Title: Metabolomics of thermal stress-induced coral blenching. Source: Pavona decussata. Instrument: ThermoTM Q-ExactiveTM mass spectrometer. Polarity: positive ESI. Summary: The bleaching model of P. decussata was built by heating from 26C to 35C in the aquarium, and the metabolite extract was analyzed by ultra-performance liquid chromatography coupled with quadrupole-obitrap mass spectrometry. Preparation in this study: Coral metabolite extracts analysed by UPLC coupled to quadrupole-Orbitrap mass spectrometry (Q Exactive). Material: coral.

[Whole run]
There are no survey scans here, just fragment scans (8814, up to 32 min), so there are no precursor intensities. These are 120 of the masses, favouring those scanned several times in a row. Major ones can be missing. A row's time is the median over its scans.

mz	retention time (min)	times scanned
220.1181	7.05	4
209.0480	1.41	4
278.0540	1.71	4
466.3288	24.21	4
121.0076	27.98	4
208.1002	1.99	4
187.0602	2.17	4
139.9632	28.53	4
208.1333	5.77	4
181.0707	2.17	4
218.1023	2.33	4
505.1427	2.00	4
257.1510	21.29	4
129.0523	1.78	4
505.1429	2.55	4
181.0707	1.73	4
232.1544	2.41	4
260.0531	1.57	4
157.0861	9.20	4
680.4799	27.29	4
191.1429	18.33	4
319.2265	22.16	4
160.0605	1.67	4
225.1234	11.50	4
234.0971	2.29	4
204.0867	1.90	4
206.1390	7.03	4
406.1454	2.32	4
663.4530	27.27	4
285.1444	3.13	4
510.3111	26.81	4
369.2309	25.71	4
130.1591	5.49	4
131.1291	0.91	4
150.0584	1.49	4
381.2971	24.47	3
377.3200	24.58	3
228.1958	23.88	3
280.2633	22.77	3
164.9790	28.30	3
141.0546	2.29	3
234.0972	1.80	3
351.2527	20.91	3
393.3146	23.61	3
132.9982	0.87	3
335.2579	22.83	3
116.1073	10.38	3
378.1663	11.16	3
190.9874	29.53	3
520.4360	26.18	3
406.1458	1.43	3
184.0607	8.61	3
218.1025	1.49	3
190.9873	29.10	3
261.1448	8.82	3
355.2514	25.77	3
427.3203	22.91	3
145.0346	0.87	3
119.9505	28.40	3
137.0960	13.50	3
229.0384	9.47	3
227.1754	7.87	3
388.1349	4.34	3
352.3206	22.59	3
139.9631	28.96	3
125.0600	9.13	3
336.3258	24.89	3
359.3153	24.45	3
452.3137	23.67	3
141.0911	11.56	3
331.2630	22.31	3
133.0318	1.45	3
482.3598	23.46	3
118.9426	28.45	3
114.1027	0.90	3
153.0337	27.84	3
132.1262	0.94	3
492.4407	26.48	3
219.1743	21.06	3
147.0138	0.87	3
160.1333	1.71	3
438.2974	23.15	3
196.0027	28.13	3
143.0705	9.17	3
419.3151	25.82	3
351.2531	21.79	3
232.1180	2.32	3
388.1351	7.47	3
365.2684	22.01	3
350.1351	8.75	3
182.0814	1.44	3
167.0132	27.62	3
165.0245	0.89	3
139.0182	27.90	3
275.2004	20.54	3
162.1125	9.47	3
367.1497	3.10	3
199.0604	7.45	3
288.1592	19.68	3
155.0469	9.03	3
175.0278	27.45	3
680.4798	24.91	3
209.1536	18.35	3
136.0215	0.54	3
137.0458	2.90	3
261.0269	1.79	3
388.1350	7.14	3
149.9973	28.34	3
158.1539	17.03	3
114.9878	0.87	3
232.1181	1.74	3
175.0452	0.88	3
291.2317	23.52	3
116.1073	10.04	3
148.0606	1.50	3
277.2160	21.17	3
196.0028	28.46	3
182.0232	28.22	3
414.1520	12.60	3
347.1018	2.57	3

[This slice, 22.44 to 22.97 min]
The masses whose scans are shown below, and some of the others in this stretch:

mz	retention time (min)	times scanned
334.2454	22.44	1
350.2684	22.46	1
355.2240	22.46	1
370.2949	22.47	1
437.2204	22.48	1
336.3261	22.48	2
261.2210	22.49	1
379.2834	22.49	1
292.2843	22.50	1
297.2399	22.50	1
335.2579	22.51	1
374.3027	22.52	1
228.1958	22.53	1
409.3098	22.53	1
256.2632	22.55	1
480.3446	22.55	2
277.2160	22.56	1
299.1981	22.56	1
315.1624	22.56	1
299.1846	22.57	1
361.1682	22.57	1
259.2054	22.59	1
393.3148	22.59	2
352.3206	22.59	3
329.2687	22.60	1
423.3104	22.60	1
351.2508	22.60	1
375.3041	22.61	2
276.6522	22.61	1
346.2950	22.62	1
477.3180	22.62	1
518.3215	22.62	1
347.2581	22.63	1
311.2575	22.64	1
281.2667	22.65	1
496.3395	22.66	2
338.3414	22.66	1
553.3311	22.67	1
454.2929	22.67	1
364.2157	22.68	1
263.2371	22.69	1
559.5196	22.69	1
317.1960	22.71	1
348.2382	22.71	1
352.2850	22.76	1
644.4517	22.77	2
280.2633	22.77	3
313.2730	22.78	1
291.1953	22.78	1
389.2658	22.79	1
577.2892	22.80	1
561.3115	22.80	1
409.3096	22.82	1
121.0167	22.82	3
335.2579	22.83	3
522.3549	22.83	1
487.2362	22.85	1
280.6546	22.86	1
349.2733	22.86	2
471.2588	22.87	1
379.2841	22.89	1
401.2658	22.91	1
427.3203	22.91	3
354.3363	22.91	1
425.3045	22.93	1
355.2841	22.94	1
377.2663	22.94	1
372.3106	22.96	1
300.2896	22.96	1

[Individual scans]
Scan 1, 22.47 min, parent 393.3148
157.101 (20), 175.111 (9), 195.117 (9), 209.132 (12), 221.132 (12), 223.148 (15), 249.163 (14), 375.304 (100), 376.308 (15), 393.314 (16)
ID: Ion formula probably C28H41O+.
Assigned peaks: 393.314 precursor | 375.304 C28H39+ loss of H2O | 223.148 C17H19+ | 221.132 C17H17+ | 209.132 C16H17+ | 195.117 C15H15+ | 175.111 C12H15O+ | 157.101 C12H13+

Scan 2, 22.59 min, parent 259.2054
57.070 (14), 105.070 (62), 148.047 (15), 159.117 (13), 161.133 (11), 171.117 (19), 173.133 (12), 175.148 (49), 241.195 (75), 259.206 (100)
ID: Ion formula C18H27O+; adduct and structure open.
Assigned peaks: 259.206 precursor | 241.195 C18H25+ loss of H2O | 175.148 C13H19+ loss of C5H8O | 173.133 C13H17+ loss of C5H10O | 171.117 C13H15+ loss of C5H12O | 161.133 C12H17+ loss of C6H10O | 159.117 C12H15+ | 105.070 C8H9+ | 57.070 C4H9+

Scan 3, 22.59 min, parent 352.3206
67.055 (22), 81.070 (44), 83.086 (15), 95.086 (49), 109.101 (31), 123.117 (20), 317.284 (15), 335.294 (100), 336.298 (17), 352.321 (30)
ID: Ion formula C22H42NO2+; adduct and structure open.
Assigned peaks: 352.321 precursor | 335.294 C22H39O2+ loss of NH3 | 317.284 C22H37O+ loss of H2O + NH3 | 123.117 C9H15+ | 109.101 C8H13+ | 95.086 C7H11+ | 83.086 C6H11+ | 81.070 C6H9+ | 67.055 C5H7+

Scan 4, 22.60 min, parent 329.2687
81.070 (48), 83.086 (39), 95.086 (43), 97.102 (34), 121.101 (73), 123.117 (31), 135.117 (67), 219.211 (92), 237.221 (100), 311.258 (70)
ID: Likely the lipid MG 16:1 (C19H36O4, [M+H]+).
Assigned peaks: 311.258 C19H35O3+ loss of H2O | 237.221 C16H29O+ loss of C3H8O3 | 219.211 C16H27+ | 135.117 C10H15+ | 123.117 C9H15+ | 121.101 C9H13+ | 97.102 C7H13+ | 95.086 C7H11+ | 83.086 C6H11+ | 81.070 C6H9+

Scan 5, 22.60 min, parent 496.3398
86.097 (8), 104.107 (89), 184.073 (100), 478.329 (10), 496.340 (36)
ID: lysophosphatidylcholine; LPC 16:0; C24H50NO7P; [M+H]+.
Assigned peaks: 496.340 precursor | 478.329 C24H49NO6P+ loss of H2O | 184.073 C5H15NO4P+ | 104.107 C5H14NO+ | 86.097 C5H12N+

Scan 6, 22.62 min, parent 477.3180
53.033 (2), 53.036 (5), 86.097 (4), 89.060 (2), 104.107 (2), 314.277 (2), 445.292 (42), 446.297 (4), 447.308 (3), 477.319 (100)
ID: Likely formula C26H46O6 ([M+Na]+, ion C26H46NaO6+).
Ranked candidates for C26H46O6 [M+Na]+: COC(=O)CC1C=CC(CCCCCCCCCCCCCCCCC(C)=O)(OC)OO1 (in silico): 0.10 | COC(=O)CC1OC(C(C)CC=CC(C)CC2(C)OC2C(C)C(OC)C(C)O)CCC1C: 0.06 | something else: 0.84
Assigned peaks: 477.319 precursor | 447.308 C25H44NaO5+ loss of CH2O | 445.292 C25H42NaO5+ loss of CH4O

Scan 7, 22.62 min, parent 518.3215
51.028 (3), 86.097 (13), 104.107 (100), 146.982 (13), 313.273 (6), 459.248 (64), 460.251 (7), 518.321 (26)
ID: Appears at about the same time as scan 5, and the two masses fit one molecule, C24H50NO7P, as [M+H]+ there and [M+Na]+ here. Lipid LPC 16:0 (C24H50NO7P, [M+Na]+), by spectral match. Compound class: lysophosphatidylcholine.
Assigned peaks: 518.321 precursor | 459.248 C21H41NaO7P+ loss of C3H9N | 313.273 C19H37O3+ | 146.982 C2H5NaO4P+ | 104.107 C5H14NO+ | 86.097 C5H12N+

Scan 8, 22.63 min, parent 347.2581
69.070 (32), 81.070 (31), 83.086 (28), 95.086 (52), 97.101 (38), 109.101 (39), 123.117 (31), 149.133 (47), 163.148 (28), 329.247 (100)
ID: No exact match. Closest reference: FA 20:3 ([M+H-H2O]+ 289.2526), shifted by +58.0055 (+C2H2O2). That gives C22H35O3+. The scaffold is a hypothesis.
Assigned peaks: 329.247 C22H33O2+ loss of H2O | 163.148 C12H19+ | 149.133 C11H17+ | 123.117 C9H15+ | 109.101 C8H13+ | 97.101 C7H13+ | 95.086 C7H11+ | 83.086 C6H11+ | 81.070 C6H9+ | 69.070 C5H9+

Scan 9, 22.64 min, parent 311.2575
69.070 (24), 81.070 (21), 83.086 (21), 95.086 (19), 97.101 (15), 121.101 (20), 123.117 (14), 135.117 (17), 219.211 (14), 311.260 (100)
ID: Comes out with scan 4, and together they fit one molecule, C19H36O4, as [M+H]+ there and [M+H-H2O]+ here. So this ion is probably C19H35O3+.
Assigned peaks: 311.260 precursor | 219.211 C16H27+ loss of C3H8O3 | 135.117 C10H15+ | 123.117 C9H15+ | 121.101 C9H13+ | 97.101 C7H13+ | 95.086 C7H11+ | 83.086 C6H11+ | 81.070 C6H9+ | 69.070 C5H9+

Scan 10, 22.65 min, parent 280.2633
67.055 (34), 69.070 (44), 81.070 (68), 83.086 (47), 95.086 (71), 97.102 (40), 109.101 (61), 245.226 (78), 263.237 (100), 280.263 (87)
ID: Tentatively the lipid FA 18:2 amide (C18H33NO, [M+H]+).
Assigned peaks: 280.263 precursor | 263.237 C18H31O+ loss of NH3 | 245.226 C18H29+ loss of H2O + NH3 | 109.101 C8H13+ | 97.102 C7H13+ | 95.086 C7H11+ | 83.086 C6H11+ | 81.070 C6H9+ | 69.070 C5H9+ | 67.055 C5H7+

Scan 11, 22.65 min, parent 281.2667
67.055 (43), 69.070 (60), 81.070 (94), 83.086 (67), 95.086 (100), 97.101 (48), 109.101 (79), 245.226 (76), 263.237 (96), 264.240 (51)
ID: Tentatively the lipid FA 18:2 amide (C18H33NO, [M+H]+). What was isolated is the M+1 isotope of that ion.

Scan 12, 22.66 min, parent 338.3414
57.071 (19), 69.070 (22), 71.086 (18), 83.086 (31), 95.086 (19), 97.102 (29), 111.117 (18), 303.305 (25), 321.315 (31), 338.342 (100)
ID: Likely formula C22H43NO ([M+H]+, ion C22H44NO+). Likely class: Fatty Acyls.
Assigned peaks: 338.342 precursor | 321.315 C22H41O+ loss of NH3 | 303.305 C22H39+ loss of H2O + NH3 | 111.117 C8H15+ | 97.102 C7H13+ | 95.086 C7H11+ | 83.086 C6H11+ | 71.086 C5H11+ | 69.070 C5H9+ | 57.071 C4H9+

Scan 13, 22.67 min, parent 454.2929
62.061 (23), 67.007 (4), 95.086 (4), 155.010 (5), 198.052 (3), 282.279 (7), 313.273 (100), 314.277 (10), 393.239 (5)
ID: [M+H]+ of LPE 16:0, C21H44NO7P (rule-based lipid annotation). The spectrum gives chain length, not branching or attachment site.
Assigned peaks: 313.273 C19H37O3+ | 282.279 C18H36NO+ | 155.010 C3H8O5P+ | 95.086 C7H11+ | 62.061 C2H8NO+

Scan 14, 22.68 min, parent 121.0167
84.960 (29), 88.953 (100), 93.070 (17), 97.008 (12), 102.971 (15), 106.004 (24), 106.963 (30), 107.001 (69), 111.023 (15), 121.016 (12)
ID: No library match. Formula: undetermined.

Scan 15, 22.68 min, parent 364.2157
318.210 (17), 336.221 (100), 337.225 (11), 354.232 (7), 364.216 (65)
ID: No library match. Candidate ion formulas, none certain: C17H34NO5S+, score 0.10. Losses from the precursor: CO to 336.221, CH2O2 to 318.210.

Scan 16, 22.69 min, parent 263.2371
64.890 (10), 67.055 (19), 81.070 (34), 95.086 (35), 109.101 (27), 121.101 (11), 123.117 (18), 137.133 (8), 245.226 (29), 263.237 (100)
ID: Ion formula C18H31O+; adduct and structure open. Likely class: Fatty Acyls.
Assigned peaks: 263.237 precursor | 245.226 C18H29+ loss of H2O | 137.133 C10H17+ | 123.117 C9H15+ | 121.101 C9H13+ | 109.101 C8H13+ | 95.086 C7H11+ | 81.070 C6H9+ | 67.055 C5H7+

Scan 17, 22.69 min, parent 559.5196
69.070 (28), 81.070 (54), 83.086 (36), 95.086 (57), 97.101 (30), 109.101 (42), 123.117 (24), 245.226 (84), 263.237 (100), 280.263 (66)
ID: Appears at about the same time as scan 10, and together they fit one molecule, C18H33NO, as [M+H]+ there and [2M+H]+ here. So this ion is probably C36H67N2O2+.
Assigned peaks: 280.263 C18H34NO+ | 263.237 C18H31O+ | 245.226 C18H29+ | 123.117 C9H15+ | 109.101 C8H13+ | 97.101 C7H13+ | 95.086 C7H11+ | 83.086 C6H11+ | 81.070 C6H9+ | 69.070 C5H9+

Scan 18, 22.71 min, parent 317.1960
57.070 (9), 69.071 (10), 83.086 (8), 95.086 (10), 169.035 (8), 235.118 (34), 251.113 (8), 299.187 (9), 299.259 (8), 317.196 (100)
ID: The ion is best explained as C16H29O6+.
Assigned peaks: 317.196 precursor | 299.187 C16H27O5+ loss of H2O | 235.118 C10H19O6+ loss of C6H10 | 95.086 C7H11+ | 83.086 C6H11+ | 69.071 C5H9+ | 57.070 C4H9+

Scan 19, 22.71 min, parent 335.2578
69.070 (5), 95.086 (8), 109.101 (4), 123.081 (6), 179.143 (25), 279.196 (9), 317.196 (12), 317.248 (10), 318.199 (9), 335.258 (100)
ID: Ion formula C21H35O3+; adduct and structure open.
Assigned peaks: 335.258 precursor | 317.248 C21H33O2+ loss of H2O | 279.196 C17H27O3+ loss of C4H8 | 179.143 C12H19O+ | 123.081 C8H11O+ | 109.101 C8H13+ | 95.086 C7H11+ | 69.070 C5H9+

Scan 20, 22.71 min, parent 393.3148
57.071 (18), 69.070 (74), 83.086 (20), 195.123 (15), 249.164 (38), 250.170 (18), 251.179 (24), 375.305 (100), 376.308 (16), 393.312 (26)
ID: Ion formula C28H41O+; adduct and structure open.
Assigned peaks: 393.312 precursor | 375.305 C28H39+ loss of H2O | 251.179 C19H23+ | 249.164 C19H21+ | 83.086 C6H11+ | 69.070 C5H9+ | 57.071 C4H9+

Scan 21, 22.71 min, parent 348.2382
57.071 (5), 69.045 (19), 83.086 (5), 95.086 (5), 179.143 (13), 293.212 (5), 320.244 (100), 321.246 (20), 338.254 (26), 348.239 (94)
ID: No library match. Candidate ion formulas, none certain: C17H34NO6+, score 0.46. Losses from the precursor: CO to 320.244. Small ions: 95.086 C7H11+, 69.045 C3H5N2+.

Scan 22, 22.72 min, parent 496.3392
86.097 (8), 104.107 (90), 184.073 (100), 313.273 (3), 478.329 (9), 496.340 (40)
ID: Level 3: LPC 16:0 | C24H50NO7P | [M+H]+. The spectrum gives chain length, not branching or attachment site.
Assigned peaks: 496.340 precursor | 478.329 C24H49NO6P+ loss of H2O | 184.073 C5H15NO4P+ | 104.107 C5H14NO+ | 86.097 C5H12N+

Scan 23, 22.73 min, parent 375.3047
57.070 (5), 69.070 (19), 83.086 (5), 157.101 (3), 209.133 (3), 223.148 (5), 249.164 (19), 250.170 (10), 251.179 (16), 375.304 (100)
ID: Ion formula C28H39+; adduct and structure open.
Assigned peaks: 375.304 precursor | 251.179 C19H23+ | 249.164 C19H21+ | 223.148 C17H19+ | 209.133 C16H17+ | 157.101 C12H13+ | 83.086 C6H11+ | 69.070 C5H9+ | 57.070 C4H9+

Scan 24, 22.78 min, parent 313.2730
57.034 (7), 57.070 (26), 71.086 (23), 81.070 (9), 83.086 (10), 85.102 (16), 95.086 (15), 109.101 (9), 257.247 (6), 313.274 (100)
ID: Ion formula C19H37O3+; adduct and structure open. Likely class: Glycerolipids.
Assigned peaks: 313.274 precursor | 257.247 C16H33O2+ loss of C3H4O | 109.101 C8H13+ | 95.086 C7H11+ | 85.102 C6H13+ | 83.086 C6H11+ | 81.070 C6H9+ | 71.086 C5H11+ | 57.070 C4H9+ | 57.034 C3H5O+

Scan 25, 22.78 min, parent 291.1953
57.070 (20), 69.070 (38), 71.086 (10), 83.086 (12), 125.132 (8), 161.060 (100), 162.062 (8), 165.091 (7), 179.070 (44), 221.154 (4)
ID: C18H26O3, seen as [M+H]+; assigned to Octinoxate, CCCCC(CC)COC(=O)C=Cc1ccc(OC)cc1. Likely class: Cinnamic acids and derivatives.
Ranked candidates for C18H26O3 [M+H]+: Octinoxate, CCCCC(CC)COC(=O)C=Cc1ccc(OC)cc1: 0.92 | something else: 0.08
Assigned peaks: 221.154 C14H21O2+ loss of C4H6O | 179.070 C10H11O3+ (*OC(=O)C=Cc1ccc(OC)cc1) | 165.091 C10H13O2+ | 161.060 C10H9O2+ (*C(=O)C=Cc1ccc(OC)cc1) | 125.132 C9H17+ | 83.086 C6H11+ | 71.086 C5H11+ | 69.070 C5H9+ | 57.070 C4H9+ (*CCCC)

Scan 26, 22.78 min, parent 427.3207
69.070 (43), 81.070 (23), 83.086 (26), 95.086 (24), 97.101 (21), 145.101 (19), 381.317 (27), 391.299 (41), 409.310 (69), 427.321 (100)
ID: Ion formula C28H43O3+; adduct and structure open.
Assigned peaks: 427.321 precursor | 409.310 C28H41O2+ loss of H2O | 391.299 C28H39O+ loss of 2 H2O | 381.317 C27H41O+ loss of CH2O2 | 145.101 C11H13+ | 97.101 C7H13+ | 95.086 C7H11+ | 83.086 C6H11+ | 81.070 C6H9+ | 69.070 C5H9+

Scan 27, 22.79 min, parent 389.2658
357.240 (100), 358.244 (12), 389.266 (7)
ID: Likely formula C22H38O4 ([M+Na]+, ion C22H38NaO4+).
Assigned peaks: 389.266 precursor | 357.240 C21H34NaO3+ loss of CH4O

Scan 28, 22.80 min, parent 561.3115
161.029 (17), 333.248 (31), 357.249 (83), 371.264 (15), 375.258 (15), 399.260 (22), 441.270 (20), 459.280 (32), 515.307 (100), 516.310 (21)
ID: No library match. Formula: undetermined. Losses from the precursor: CH2O2 to 515.307, C6H10O5 to 399.260.

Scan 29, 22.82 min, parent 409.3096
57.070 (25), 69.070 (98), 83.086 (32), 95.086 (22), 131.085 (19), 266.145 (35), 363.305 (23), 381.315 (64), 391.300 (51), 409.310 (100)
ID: Ion formula C28H41O2+; adduct and structure open.
Assigned peaks: 409.310 precursor | 391.300 C28H39O+ loss of H2O | 381.315 C27H41O+ loss of CO | 363.305 C27H39+ loss of CH2O2 | 131.085 C10H11+ | 95.086 C7H11+ | 83.086 C6H11+ | 69.070 C5H9+ | 57.070 C4H9+

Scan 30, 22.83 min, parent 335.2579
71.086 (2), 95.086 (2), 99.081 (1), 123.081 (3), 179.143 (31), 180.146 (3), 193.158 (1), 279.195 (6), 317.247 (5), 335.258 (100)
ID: Ion formula C21H35O3+; adduct and structure open.
Assigned peaks: 335.258 precursor | 317.247 C21H33O2+ loss of H2O | 279.195 C17H27O3+ loss of C4H8 | 179.143 C12H19O+ | 123.081 C8H11O+ | 95.086 C7H11+ | 71.086 C5H11+

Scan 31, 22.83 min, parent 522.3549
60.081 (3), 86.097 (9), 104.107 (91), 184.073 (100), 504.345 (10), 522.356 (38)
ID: Fragments are those of a lysophosphatidylcholine. Mass fits LPC 18:1, C26H52NO7P, as [M+H]+.
Assigned peaks: 522.356 precursor | 504.345 C26H51NO6P+ loss of H2O | 184.073 C5H15NO4P+ | 104.107 C5H14NO+ | 86.097 C5H12N+

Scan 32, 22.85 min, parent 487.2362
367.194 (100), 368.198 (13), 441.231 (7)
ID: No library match. Candidate ion formulas, none certain: C24H39O8S+, score 0.38.

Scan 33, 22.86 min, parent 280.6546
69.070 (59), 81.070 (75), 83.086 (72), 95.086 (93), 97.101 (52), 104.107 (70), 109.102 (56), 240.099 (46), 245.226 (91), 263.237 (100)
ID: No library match. Formula: undetermined. Small ions: 69.070 C5H9+.

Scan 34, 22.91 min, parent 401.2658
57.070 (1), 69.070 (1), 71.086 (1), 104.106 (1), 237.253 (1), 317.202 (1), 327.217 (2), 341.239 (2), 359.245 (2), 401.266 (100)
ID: Ion formula C23H38NaO4+; adduct and structure open. This ion alone may not settle the call.

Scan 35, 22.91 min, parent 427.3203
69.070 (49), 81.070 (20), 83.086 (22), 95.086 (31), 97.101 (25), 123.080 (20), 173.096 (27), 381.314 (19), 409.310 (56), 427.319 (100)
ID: Ion formula C28H43O3+; adduct and structure open. Likely class: Steroids and steroid derivatives.
Assigned peaks: 427.319 precursor | 409.310 C28H41O2+ loss of H2O | 173.096 C12H13O+ | 123.080 C8H11O+ | 97.101 C7H13+ | 95.086 C7H11+ | 83.086 C6H11+ | 81.070 C6H9+ | 69.070 C5H9+

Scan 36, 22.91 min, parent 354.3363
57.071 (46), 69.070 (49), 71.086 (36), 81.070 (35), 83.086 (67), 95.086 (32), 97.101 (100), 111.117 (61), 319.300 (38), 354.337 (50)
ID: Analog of FA 22:1 amide; mass difference +15.9949, +O. Formula C22H43NO2, [M+H]+. The formula is firmer than the structure.
Assigned peaks: 354.337 precursor | 319.300 C22H39O+ loss of H2O + NH3 | 111.117 C8H15+ | 97.101 C7H13+ | 95.086 C7H11+ | 83.086 C6H11+ | 81.070 C6H9+ | 71.086 C5H11+ | 69.070 C5H9+ | 57.071 C4H9+

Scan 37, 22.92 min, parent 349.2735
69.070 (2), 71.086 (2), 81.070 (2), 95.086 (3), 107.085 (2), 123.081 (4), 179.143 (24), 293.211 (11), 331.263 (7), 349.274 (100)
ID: Ion formula C22H37O3+; adduct and structure open.
Assigned peaks: 349.274 precursor | 331.263 C22H35O2+ loss of H2O | 293.211 C18H29O3+ loss of C4H8 | 179.143 C12H19O+ | 123.081 C8H11O+ | 107.085 C8H11+ | 95.086 C7H11+ | 81.070 C6H9+ | 71.086 C5H11+ | 69.070 C5H9+

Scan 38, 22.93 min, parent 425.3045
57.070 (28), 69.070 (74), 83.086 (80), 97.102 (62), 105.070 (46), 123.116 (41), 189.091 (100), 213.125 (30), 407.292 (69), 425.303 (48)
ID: Ion formula C28H41O3+; adduct and structure open.
Assigned peaks: 425.303 precursor | 189.091 C12H13O2+ | 123.116 C9H15+ | 105.070 C8H9+ | 97.102 C7H13+ | 83.086 C6H11+ | 69.070 C5H9+ | 57.070 C4H9+

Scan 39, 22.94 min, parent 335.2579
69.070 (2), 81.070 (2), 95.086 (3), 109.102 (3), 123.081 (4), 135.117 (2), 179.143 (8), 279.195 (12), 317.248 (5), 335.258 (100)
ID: Ion formula C21H35O3+; adduct and structure open.
Assigned peaks: 335.258 precursor | 317.248 C21H33O2+ loss of H2O | 279.195 C17H27O3+ loss of C4H8 | 179.143 C12H19O+ | 135.117 C10H15+ | 123.081 C8H11O+ | 109.102 C8H13+ | 95.086 C7H11+ | 81.070 C6H9+ | 69.070 C5H9+

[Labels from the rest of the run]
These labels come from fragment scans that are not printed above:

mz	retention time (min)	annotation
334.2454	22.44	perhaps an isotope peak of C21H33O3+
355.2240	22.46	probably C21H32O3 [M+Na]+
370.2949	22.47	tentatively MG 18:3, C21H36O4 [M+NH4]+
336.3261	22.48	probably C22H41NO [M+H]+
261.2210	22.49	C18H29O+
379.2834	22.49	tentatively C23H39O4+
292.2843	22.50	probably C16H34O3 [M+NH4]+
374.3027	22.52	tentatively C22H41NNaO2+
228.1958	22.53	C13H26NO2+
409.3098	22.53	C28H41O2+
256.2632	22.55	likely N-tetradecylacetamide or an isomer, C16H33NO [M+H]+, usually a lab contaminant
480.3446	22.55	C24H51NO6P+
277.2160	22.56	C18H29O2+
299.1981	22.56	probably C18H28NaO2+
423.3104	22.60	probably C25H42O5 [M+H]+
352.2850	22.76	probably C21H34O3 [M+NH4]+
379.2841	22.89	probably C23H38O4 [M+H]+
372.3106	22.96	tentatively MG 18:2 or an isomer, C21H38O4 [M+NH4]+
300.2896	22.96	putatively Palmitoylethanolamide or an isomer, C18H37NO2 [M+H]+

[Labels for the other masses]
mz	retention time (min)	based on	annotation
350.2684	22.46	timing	probably [M+NH4]+ of the molecule that gives 355.2240 (C21H32O3)
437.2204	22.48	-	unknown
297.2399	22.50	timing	probably [M+Na]+ of the molecule that gives 292.2843 (C16H34O3)
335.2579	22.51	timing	probably [M+H-H2O]+ of the molecule that gives 370.2949 (tentatively MG 18:3)
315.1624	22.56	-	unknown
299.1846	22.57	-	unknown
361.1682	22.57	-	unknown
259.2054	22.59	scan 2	C18H27O+
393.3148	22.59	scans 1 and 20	tentatively C28H41O+
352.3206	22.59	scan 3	C22H42NO2+
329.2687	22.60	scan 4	likely MG 16:1, C19H36O4 [M+H]+
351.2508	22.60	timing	probably [M+Na]+ of the molecule that gives 329.2687 (likely MG 16:1)
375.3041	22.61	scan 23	C28H39+
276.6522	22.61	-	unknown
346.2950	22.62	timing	probably [M+NH4]+ of the molecule that gives 329.2687 (likely MG 16:1)
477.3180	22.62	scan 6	probably C26H46O6 [M+Na]+
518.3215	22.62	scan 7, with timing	probably [M+Na]+ of the molecule that gives 496.3395 (LPC 16:0)
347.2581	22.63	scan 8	C22H35O3+
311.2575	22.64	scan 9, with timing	probably [M+H-H2O]+ of the molecule that gives 329.2687 (likely MG 16:1)
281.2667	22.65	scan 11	perhaps an isotope peak of C18H34NO+
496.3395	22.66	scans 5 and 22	LPC 16:0, C24H50NO7P [M+H]+
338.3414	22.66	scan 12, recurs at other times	probably C22H43NO [M+H]+ (perhaps background, or a peak's tail)
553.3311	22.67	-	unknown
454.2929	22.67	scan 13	LPE 16:0, C21H44NO7P [M+H]+
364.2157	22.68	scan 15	unknown
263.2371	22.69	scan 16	C18H31O+
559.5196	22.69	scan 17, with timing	probably [2M+H]+ of the molecule that gives 280.2633 (tentatively FA 18:2 amide)
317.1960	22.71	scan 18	C16H29O6+
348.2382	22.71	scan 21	unknown
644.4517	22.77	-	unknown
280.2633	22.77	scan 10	tentatively FA 18:2 amide, C18H33NO [M+H]+
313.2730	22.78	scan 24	C19H37O3+
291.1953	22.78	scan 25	Octinoxate, C18H26O3 [M+H]+, usually a lab contaminant
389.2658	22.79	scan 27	probably C22H38O4 [M+Na]+
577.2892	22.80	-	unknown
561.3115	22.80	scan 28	unknown
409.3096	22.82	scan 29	C28H41O2+
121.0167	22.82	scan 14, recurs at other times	unknown (perhaps background, or a peak's tail)
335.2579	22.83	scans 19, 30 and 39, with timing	probably [M+H]+ of the molecule that gives 352.2850 (C21H34O3)
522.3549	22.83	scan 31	LPC 18:1, C26H52NO7P [M+H]+
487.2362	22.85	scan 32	unknown
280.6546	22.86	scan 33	unknown
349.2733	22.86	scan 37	C22H37O3+
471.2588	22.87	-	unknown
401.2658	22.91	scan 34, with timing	probably [M+Na]+ of the molecule that gives 379.2841 (C23H38O4)
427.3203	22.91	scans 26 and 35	C28H43O3+
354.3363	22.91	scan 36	probably C22H43NO2 [M+H]+
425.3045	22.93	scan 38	C28H41O3+
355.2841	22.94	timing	probably [M+H]+ of the molecule that gives 372.3106 (tentatively MG 18:2 or an isomer)
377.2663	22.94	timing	probably [M+Na]+ of the molecule that gives 372.3106 (tentatively MG 18:2 or an isomer)

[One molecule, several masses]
- At 22.46 min, 2 masses probably come from one molecule, C21H32O3: 355.2240 [M+Na]+ and 350.2684 [M+NH4]+.
- At 22.47 min, 2 masses probably come from one molecule, tentatively MG 18:3 (C21H36O4): 370.2949 [M+NH4]+ and 335.2579 [M+H-H2O]+.
- At 22.50 min, 2 masses probably come from one molecule, C16H34O3: 292.2843 [M+NH4]+ and 297.2399 [M+Na]+.
- At 22.60 min, 4 masses probably come from one molecule, likely MG 16:1 (C19H36O4): 329.2687 [M+H]+, 351.2508 [M+Na]+, 346.2950 [M+NH4]+ and 311.2575 [M+H-H2O]+.
- At 22.66 min, 2 masses probably come from one molecule, LPC 16:0 (C24H50NO7P): 496.3395 [M+H]+ and 518.3215 [M+Na]+.
- At 22.76 min, 2 masses probably come from one molecule, C21H34O3: 352.2850 [M+NH4]+ and 335.2579 [M+H]+.
- At 22.77 min, 2 masses probably come from one molecule, tentatively FA 18:2 amide (C18H33NO): 280.2633 [M+H]+ and 559.5196 [2M+H]+.
- At 22.89 min, 2 masses probably come from one molecule, C23H38O4: 379.2841 [M+H]+ and 401.2658 [M+Na]+.
- At 22.96 min, 3 masses probably come from one molecule, tentatively MG 18:2 or an isomer (C21H38O4): 372.3106 [M+NH4]+, 355.2841 [M+H]+ and 377.2663 [M+Na]+.